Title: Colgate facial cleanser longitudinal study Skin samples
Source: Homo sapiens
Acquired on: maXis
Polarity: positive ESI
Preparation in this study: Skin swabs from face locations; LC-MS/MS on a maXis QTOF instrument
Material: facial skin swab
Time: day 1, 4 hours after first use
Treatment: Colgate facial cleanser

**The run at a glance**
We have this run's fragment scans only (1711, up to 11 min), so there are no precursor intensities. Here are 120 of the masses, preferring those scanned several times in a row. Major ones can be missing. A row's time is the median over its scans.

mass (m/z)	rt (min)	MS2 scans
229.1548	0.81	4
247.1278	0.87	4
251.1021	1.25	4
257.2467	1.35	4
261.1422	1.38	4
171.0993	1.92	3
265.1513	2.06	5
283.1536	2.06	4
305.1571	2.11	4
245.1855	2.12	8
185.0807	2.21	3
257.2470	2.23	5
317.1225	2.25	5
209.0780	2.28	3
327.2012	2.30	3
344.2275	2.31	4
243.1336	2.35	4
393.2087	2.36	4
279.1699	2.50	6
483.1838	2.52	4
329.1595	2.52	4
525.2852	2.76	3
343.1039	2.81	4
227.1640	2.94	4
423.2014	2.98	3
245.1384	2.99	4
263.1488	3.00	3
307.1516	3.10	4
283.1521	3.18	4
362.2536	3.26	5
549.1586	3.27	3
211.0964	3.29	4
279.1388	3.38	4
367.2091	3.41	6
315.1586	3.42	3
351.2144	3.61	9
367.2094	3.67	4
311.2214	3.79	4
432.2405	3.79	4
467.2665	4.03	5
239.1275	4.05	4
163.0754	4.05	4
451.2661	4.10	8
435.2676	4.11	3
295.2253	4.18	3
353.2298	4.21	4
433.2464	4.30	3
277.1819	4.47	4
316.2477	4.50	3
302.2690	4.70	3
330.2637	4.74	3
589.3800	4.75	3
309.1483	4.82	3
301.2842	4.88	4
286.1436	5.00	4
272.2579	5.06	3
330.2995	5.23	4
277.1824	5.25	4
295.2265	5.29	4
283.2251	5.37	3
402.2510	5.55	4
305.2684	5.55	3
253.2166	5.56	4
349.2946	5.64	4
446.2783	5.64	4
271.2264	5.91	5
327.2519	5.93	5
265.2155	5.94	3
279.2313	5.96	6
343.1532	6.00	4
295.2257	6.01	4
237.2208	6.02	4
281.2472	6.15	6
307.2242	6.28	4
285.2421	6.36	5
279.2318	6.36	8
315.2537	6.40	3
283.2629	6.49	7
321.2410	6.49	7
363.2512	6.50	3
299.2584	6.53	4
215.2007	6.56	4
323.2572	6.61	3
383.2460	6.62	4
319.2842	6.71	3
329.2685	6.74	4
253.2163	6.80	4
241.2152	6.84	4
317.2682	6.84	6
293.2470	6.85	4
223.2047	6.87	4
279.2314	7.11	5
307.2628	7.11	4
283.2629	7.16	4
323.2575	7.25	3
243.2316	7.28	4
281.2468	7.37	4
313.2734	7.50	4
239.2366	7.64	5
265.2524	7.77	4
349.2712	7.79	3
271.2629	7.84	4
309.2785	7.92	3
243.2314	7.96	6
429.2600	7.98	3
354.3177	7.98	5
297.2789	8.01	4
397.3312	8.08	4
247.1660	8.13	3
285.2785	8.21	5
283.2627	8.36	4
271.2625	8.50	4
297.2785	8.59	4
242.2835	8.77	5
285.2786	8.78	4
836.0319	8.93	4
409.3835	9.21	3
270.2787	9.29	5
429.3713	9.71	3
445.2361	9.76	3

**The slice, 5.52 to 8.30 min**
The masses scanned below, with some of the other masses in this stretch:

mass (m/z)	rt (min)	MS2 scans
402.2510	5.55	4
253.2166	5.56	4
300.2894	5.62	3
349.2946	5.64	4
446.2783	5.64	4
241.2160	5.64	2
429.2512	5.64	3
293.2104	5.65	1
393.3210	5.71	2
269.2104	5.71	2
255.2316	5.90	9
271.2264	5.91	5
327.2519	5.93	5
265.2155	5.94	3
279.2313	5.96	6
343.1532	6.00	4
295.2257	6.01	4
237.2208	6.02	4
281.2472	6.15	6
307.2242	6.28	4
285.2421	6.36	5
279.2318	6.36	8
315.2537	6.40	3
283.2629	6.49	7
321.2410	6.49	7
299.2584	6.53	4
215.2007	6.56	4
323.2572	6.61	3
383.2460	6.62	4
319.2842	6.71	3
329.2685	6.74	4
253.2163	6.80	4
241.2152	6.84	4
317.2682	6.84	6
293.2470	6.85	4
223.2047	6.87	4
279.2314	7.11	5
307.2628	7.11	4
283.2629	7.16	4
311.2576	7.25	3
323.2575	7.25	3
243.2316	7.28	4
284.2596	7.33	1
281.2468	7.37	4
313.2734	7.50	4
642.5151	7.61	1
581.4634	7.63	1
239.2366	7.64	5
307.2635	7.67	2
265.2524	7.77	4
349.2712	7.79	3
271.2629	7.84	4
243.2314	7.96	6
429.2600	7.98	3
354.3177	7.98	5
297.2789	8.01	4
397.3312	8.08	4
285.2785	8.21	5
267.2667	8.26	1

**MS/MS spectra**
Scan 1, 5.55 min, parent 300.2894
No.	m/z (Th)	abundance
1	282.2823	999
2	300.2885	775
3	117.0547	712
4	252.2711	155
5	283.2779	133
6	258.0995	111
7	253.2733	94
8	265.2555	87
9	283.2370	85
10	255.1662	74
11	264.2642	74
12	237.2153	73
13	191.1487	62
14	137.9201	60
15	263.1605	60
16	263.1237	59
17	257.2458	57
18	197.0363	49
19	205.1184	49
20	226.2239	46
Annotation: The ion is C18H38NO2+. This scan alone may not settle the call.

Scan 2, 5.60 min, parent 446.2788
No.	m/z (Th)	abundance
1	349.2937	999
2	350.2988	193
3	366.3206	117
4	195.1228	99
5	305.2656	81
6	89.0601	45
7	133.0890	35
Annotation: Tentatively CCCCCCCCCCCOCCOCCOCCOCCOS(=O)(=O)O or a related isomer (C19H40O8S, [M+NH4]+). Confidence 0.60. Class: Organic sulfuric acids and derivatives.
Peaks: 89.0601: C4H9O2+; 195.1228: C8H19O5+; 305.2656: C17H37O4+; 349.2937: C19H41O5+

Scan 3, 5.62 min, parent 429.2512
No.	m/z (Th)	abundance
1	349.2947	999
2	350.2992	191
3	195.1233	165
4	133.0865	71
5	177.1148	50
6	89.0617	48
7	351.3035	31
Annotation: Comes out with scan 2, and together they fit one molecule, C19H40O8S, as [M+NH4]+ there and [M+H]+ here. Tentatively CCCCCCCCCCCOCCOCCOCCOCCOS(=O)(=O)O or a related isomer (C19H40O8S, [M+H]+). Confidence 0.54. Class: Organic sulfuric acids and derivatives.
Peaks: 133.0865: C6H13O3+; 195.1233: C8H19O5+; 349.2947: C19H41O5+

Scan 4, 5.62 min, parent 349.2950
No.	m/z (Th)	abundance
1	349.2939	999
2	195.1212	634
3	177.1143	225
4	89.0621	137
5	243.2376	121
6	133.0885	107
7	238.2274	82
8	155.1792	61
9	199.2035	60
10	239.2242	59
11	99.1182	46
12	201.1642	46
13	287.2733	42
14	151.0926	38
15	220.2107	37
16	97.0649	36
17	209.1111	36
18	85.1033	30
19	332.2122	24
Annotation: C19H41O5+; most likely C19H40O5 as [M+H]+. No structure assigned. Confidence 0.84. Class: Organooxygen compounds.
Peaks: 97.0649: C6H9O+; 155.1792: C11H23+; 195.1212: C8H19O5+; 349.2939: C19H41O5+ (precursor)
Candidates for C19H40O5 [M+H]+, with the chance of each: 2-[2-[2-(2-undecoxyethoxy)ethoxy]ethoxy]ethanol, CCCCCCCCCCCOCCOCCOCCOCCO: 0.38; 2-[2-[2-[2-(2-methyldecoxy)ethoxy]ethoxy]ethoxy]ethanol, CCCCCCCCC(C)COCCOCCOCCOCCO: 0.05; 2-[2-[2-[2-(3-methyldecoxy)ethoxy]ethoxy]ethoxy]ethanol, CCCCCCCC(C)CCOCCOCCOCCOCCO: 0.05; 2-[2-[2-[2-(7-methyldecoxy)ethoxy]ethoxy]ethoxy]ethanol, CCCC(C)CCCCCCOCCOCCOCCOCCO: 0.04; 2-[2-[2-[2-(4-methyldecoxy)ethoxy]ethoxy]ethoxy]ethanol, CCCCCCC(C)CCCOCCOCCOCCOCCO: 0.03; something else: 0.45

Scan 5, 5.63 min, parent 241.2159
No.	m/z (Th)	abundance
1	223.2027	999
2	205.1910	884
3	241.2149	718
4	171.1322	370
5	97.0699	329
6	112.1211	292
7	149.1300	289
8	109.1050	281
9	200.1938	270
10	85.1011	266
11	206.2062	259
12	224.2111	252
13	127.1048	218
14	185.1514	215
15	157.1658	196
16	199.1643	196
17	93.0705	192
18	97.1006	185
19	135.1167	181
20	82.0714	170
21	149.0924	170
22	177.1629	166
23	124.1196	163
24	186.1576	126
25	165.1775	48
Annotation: C15H29O2+; most likely C15H28O2 as [M+H]+. No structure assigned. Some main peaks are unassigned, so the spectrum may be mixed.

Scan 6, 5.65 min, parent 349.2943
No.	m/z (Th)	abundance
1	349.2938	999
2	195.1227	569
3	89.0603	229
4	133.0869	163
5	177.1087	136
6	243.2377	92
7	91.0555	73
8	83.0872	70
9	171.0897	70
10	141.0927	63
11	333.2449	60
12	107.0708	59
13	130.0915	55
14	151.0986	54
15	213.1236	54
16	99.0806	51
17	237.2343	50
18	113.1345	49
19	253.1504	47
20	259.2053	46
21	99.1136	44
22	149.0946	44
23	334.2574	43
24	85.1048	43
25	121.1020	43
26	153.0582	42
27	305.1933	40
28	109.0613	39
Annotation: C19H41O5+; most likely C19H40O5 as [M+H]+. No structure assigned. Confidence 0.83. Class: Organooxygen compounds.
Peaks: 99.0806: C6H11O+; 107.0708: C4H11O3+; 121.1020: C9H13+; 149.0946: C10H13O+; 195.1227: C8H19O5+; 349.2938: C19H41O5+ (precursor)

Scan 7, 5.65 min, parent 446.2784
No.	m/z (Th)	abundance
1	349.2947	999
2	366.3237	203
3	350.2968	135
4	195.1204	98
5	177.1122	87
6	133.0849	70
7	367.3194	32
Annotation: Tentatively CCCCCCCCCCCOCCOCCOCCOCCOS(=O)(=O)O or a related isomer (C19H40O8S, [M+NH4]+). Confidence 0.60. Class: Organic sulfuric acids and derivatives.
Peaks: 133.0849: C6H13O3+; 177.1122: C8H17O4+; 195.1204: C12H19S+; 349.2947: C19H41O5+

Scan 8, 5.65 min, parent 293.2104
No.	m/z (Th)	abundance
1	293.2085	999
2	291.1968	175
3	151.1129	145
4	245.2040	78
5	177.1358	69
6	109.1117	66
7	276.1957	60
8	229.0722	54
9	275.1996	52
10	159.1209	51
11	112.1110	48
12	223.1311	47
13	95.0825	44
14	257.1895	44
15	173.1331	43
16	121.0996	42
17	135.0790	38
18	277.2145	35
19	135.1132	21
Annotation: Tentative composition C18H29O3+.

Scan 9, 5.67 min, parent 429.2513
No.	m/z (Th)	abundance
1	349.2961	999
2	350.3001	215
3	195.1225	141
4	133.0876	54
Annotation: Appears at about the same time as scan 2, and the two masses fit one molecule, C19H40O8S, as [M+NH4]+ there and [M+H]+ here. The ion is then C19H41O8S+.
Peaks: 195.1225: C8H19O5+; 349.2961: C19H41O5+

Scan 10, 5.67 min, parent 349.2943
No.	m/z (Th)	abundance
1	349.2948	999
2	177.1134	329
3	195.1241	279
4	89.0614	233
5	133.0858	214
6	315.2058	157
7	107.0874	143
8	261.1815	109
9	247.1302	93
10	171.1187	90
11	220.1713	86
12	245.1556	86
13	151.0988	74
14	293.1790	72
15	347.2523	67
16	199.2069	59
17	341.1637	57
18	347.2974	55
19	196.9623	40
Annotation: Tentative composition C19H41O5+.

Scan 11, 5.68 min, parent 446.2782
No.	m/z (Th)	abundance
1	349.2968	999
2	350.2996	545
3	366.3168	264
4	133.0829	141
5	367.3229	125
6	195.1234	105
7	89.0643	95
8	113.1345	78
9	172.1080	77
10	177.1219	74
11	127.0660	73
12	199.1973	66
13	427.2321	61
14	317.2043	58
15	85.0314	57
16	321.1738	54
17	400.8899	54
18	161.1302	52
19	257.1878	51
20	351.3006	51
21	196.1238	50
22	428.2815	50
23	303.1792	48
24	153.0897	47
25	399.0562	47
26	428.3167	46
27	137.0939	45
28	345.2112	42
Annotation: Tentative composition C19H44NO8S+. Another ion of the same compound would help confirm this. Confidence 0.82.
Peaks: 153.0897: C9H13O2+; 195.1234: C8H19O5+; 345.2112: C18H33O4S+; 349.2968: C19H41O5+

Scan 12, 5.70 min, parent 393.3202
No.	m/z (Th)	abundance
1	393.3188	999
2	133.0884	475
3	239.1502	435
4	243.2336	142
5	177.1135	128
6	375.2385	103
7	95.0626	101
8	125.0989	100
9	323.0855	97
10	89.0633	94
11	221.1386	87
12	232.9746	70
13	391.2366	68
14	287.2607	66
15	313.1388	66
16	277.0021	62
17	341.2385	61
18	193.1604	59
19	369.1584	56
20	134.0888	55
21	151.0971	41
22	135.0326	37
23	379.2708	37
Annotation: Tentative composition C21H45O6+.

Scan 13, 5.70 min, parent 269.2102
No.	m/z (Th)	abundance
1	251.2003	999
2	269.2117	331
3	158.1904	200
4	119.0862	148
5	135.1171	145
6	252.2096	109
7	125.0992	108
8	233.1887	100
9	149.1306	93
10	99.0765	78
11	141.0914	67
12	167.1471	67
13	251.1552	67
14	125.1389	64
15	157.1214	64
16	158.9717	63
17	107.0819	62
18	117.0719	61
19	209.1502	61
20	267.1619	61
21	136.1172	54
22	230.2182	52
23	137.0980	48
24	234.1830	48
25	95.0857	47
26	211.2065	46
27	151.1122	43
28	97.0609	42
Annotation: C16H29O3+; most likely C16H28O3 as [M+H]+. No structure assigned. Confidence 0.79.
Peaks: 95.0857: C7H11+; 119.0862: C9H11+; 135.1171: C10H15+; 141.0914: C8H13O2+; 151.1122: C10H15O+; 157.1214: C9H17O2+; 211.2065: C14H27O+; 233.1887: C16H25O+; 251.2003: C16H27O2+; 269.2117: C16H29O3+ (precursor)

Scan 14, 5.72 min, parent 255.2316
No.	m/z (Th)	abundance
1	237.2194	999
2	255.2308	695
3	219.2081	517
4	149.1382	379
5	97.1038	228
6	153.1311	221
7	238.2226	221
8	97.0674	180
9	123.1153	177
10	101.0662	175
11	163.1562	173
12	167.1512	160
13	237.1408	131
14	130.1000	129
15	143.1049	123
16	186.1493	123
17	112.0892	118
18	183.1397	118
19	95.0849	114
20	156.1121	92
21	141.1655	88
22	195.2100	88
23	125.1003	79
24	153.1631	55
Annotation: C16H31O2+; most likely C16H30O2 as [M+H]+. No structure assigned.

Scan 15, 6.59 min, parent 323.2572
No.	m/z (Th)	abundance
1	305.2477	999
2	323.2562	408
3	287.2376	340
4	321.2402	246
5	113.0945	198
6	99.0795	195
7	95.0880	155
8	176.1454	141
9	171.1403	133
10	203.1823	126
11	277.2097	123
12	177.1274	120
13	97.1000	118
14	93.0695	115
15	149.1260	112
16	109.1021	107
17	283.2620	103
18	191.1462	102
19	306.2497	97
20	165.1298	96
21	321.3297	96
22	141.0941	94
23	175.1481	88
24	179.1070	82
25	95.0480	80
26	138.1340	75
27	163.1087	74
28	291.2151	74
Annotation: The ion is C20H35O3+. Confidence 0.99.
Peaks: 93.0695: C7H9+; 95.0480: C6H7O+; 97.1000: C7H13+; 99.0795: C6H11O+; 109.1021: C8H13+; 175.1481: C13H19+; 177.1274: C12H17O+; 179.1070: C11H15O2+; 287.2376: C20H31O+; 305.2477: C20H33O2+; 323.2562: C20H35O3+ (precursor)

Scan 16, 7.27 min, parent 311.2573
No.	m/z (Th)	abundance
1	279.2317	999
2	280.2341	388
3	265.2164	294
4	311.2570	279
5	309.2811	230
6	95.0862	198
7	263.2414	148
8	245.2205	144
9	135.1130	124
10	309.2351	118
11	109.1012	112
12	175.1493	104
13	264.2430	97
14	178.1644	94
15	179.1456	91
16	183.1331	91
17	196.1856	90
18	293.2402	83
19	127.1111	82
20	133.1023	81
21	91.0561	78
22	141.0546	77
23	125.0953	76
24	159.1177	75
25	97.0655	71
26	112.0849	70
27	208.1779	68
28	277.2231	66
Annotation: The ion is C19H35O3+. Confidence 0.93.
Peaks: 95.0862: C7H11+; 97.0655: C6H9O+; 109.1012: C8H13+; 125.0953: C8H13O+; 127.1111: C8H15O+; 141.0546: C7H9O3+; 159.1177: C12H15+; 265.2164: C17H29O2+; 279.2317: C18H31O2+; 311.2570: C19H35O3+ (precursor)

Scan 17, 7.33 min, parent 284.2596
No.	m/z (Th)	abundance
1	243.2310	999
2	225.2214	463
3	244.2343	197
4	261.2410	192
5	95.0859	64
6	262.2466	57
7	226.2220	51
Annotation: The ion is C17H34NO2+. Confidence 0.94.
Peaks: 95.0859: C7H11+; 225.2214: C15H29O+; 243.2310: C15H31O2+

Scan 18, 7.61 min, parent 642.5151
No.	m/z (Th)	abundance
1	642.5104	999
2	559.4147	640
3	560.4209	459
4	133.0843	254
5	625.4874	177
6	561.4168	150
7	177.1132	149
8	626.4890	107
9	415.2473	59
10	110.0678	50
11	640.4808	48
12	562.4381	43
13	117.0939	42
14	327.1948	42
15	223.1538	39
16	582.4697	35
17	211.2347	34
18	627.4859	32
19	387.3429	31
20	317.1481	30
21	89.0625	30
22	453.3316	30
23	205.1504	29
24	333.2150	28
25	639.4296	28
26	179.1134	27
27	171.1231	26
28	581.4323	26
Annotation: Tentative composition C33H72NO10+. This scan alone may not settle the call. Some main peaks are unassigned, so the spectrum may be mixed.

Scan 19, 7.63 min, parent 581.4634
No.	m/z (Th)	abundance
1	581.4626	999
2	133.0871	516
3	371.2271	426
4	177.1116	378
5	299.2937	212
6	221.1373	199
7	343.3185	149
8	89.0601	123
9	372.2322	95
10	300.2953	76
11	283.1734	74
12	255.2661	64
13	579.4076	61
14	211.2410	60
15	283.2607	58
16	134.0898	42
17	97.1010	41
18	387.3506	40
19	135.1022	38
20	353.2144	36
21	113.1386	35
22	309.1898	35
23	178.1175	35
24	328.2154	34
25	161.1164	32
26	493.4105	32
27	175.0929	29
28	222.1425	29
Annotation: C31H65O9+; most likely C31H64O9 as [M+H]+. No structure assigned. Confidence 0.94. Class: Organooxygen compounds.
Peaks: 97.1010: C7H13+; 135.1022: C6H15O3+; 161.1164: C8H17O3+; 211.2410: C15H31+; 255.2661: C17H35O+; 283.1734: C12H27O7+; 283.2607: C18H35O2+; 299.2937: C19H39O2+; 309.1898: C14H29O7+; 343.3185: C21H43O3+; 353.2144: C16H33O8+; 371.2271: C16H35O9+; 493.4105: C27H57O7+; 581.4626: C31H65O9+ (precursor)
Candidates for C31H64O9 [M+H]+, with the chance of each: CCCCCCCCCCCCCCCOCCOCCOCCOCCOCCOCCOCCOCCO: 0.28; something else: 0.72

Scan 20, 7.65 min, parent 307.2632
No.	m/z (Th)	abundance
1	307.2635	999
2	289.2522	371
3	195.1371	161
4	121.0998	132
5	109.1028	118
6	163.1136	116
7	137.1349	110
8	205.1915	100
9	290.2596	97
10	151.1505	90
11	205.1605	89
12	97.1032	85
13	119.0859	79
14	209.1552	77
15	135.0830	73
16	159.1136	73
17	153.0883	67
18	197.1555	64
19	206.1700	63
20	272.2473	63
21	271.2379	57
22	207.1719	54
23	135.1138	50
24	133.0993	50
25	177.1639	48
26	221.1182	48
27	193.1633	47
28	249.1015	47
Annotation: The ion is C20H35O2+.

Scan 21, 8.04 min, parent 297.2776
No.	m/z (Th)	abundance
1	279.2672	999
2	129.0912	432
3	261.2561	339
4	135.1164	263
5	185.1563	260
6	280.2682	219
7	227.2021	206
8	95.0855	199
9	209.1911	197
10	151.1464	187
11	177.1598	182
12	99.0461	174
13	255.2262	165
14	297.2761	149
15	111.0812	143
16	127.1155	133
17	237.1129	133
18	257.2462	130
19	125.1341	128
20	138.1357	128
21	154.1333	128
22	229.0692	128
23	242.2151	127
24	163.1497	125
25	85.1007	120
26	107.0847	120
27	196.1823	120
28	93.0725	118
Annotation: The ion is C19H37O2+. Confidence 1.00.
Peaks: 85.1007: C6H13+; 95.0855: C7H11+; 107.0847: C8H11+; 111.0812: C7H11O+; 129.0912: C7H13O2+; 135.1164: C10H15+; 209.1911: C14H25O+; 257.2462: C16H33O2+; 261.2561: C19H33+; 279.2672: C19H35O+; 297.2761: C19H37O2+ (precursor)

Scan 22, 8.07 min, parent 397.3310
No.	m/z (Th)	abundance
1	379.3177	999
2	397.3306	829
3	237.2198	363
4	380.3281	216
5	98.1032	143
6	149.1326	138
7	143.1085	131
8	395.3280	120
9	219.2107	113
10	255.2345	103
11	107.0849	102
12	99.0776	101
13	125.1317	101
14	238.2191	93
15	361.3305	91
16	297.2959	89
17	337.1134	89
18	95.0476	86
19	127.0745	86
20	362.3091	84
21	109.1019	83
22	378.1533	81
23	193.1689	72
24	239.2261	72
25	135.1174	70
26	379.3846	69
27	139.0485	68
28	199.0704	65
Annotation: The ion is C24H45O4+. Confidence 0.95.
Peaks: 107.0849: C8H11+; 109.1019: C8H13+; 125.1317: C9H17+; 127.0745: C7H11O2+; 135.1174: C10H15+; 149.1326: C11H17+; 219.2107: C16H27+; 237.2198: C16H29O+; 379.3177: C24H43O3+; 397.3306: C24H45O4+ (precursor)

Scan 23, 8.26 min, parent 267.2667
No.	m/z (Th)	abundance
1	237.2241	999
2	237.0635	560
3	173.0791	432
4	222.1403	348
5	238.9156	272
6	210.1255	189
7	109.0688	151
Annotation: The ion is C18H35O+. This scan alone may not settle the call.

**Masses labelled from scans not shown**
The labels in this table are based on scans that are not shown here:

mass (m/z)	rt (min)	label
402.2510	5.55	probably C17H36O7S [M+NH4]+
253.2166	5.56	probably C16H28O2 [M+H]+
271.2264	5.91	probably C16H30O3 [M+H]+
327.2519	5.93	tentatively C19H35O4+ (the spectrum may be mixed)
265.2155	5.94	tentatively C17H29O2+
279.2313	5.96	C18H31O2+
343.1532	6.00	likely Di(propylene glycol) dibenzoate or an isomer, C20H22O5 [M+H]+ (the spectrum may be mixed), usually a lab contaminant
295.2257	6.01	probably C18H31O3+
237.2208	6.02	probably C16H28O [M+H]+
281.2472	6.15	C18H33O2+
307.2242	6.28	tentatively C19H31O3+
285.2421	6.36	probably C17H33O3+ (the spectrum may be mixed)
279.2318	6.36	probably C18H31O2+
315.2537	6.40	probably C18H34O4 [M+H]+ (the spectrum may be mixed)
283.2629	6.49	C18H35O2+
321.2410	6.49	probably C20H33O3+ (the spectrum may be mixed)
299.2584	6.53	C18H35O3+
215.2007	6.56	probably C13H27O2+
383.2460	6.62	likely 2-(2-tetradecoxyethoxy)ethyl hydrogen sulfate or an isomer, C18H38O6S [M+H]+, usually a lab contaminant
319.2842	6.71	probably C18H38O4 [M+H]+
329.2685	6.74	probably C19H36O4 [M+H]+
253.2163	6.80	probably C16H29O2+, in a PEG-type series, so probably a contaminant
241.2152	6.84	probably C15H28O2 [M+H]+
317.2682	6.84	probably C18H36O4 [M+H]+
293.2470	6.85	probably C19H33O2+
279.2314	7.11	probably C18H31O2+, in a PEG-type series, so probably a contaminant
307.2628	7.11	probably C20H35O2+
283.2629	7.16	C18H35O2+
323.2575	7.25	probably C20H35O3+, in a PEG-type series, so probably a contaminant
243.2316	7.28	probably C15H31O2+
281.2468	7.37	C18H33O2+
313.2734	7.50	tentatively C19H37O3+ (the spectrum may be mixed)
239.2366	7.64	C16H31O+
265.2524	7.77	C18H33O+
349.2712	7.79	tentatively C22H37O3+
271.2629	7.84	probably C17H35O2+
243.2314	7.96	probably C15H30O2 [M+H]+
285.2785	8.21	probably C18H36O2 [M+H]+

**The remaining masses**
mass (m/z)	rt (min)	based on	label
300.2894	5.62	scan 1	probably C18H38NO2+
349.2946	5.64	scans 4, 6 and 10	probably C19H40O5 [M+H]+
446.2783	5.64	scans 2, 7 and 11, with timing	probably [M+NH4]+ of the molecule that gives 429.2512 (tentatively CCCCCCCCCCCOCCOCCOCCOCCOS(=O)(=O)O or an isomer), usually a lab contaminant
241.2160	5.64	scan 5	probably C15H28O2 [M+H]+ (the spectrum may be mixed)
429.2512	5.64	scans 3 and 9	tentatively CCCCCCCCCCCOCCOCCOCCOCCOS(=O)(=O)O or an isomer, C19H40O8S [M+H]+, usually a lab contaminant
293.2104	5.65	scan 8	tentatively C18H29O3+
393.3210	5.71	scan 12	tentatively C21H45O6+
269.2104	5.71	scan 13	probably C16H28O3 [M+H]+
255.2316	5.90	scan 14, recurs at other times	probably C16H30O2 [M+H]+ (perhaps background, or a peak's tail)
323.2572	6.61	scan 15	C20H35O3+
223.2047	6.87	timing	probably [M+H-H2O]+ of the molecule that gives 241.2152 (C15H28O2)
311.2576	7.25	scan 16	C19H35O3+
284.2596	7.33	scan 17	C17H34NO2+
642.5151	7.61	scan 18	tentatively C33H72NO10+ (the spectrum may be mixed)
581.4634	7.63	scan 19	probably C31H64O9 [M+H]+, in a PEG-type series, so probably a contaminant
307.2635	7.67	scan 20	probably C20H35O2+
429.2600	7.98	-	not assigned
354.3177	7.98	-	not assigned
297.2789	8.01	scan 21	C19H37O2+
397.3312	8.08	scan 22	C24H45O4+
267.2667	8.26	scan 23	probably C18H35O+

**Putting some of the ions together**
- At 5.64 min, 2 masses probably come from one molecule, tentatively CCCCCCCCCCCOCCOCCOCCOCCOS(=O)(=O)O or an isomer (C19H40O8S), usually a lab contaminant: 429.2512 [M+H]+ and 446.2783 [M+NH4]+.
- At 6.84 min, 2 masses probably come from one molecule, C15H28O2: 241.2152 [M+H]+ and 223.2047 [M+H-H2O]+.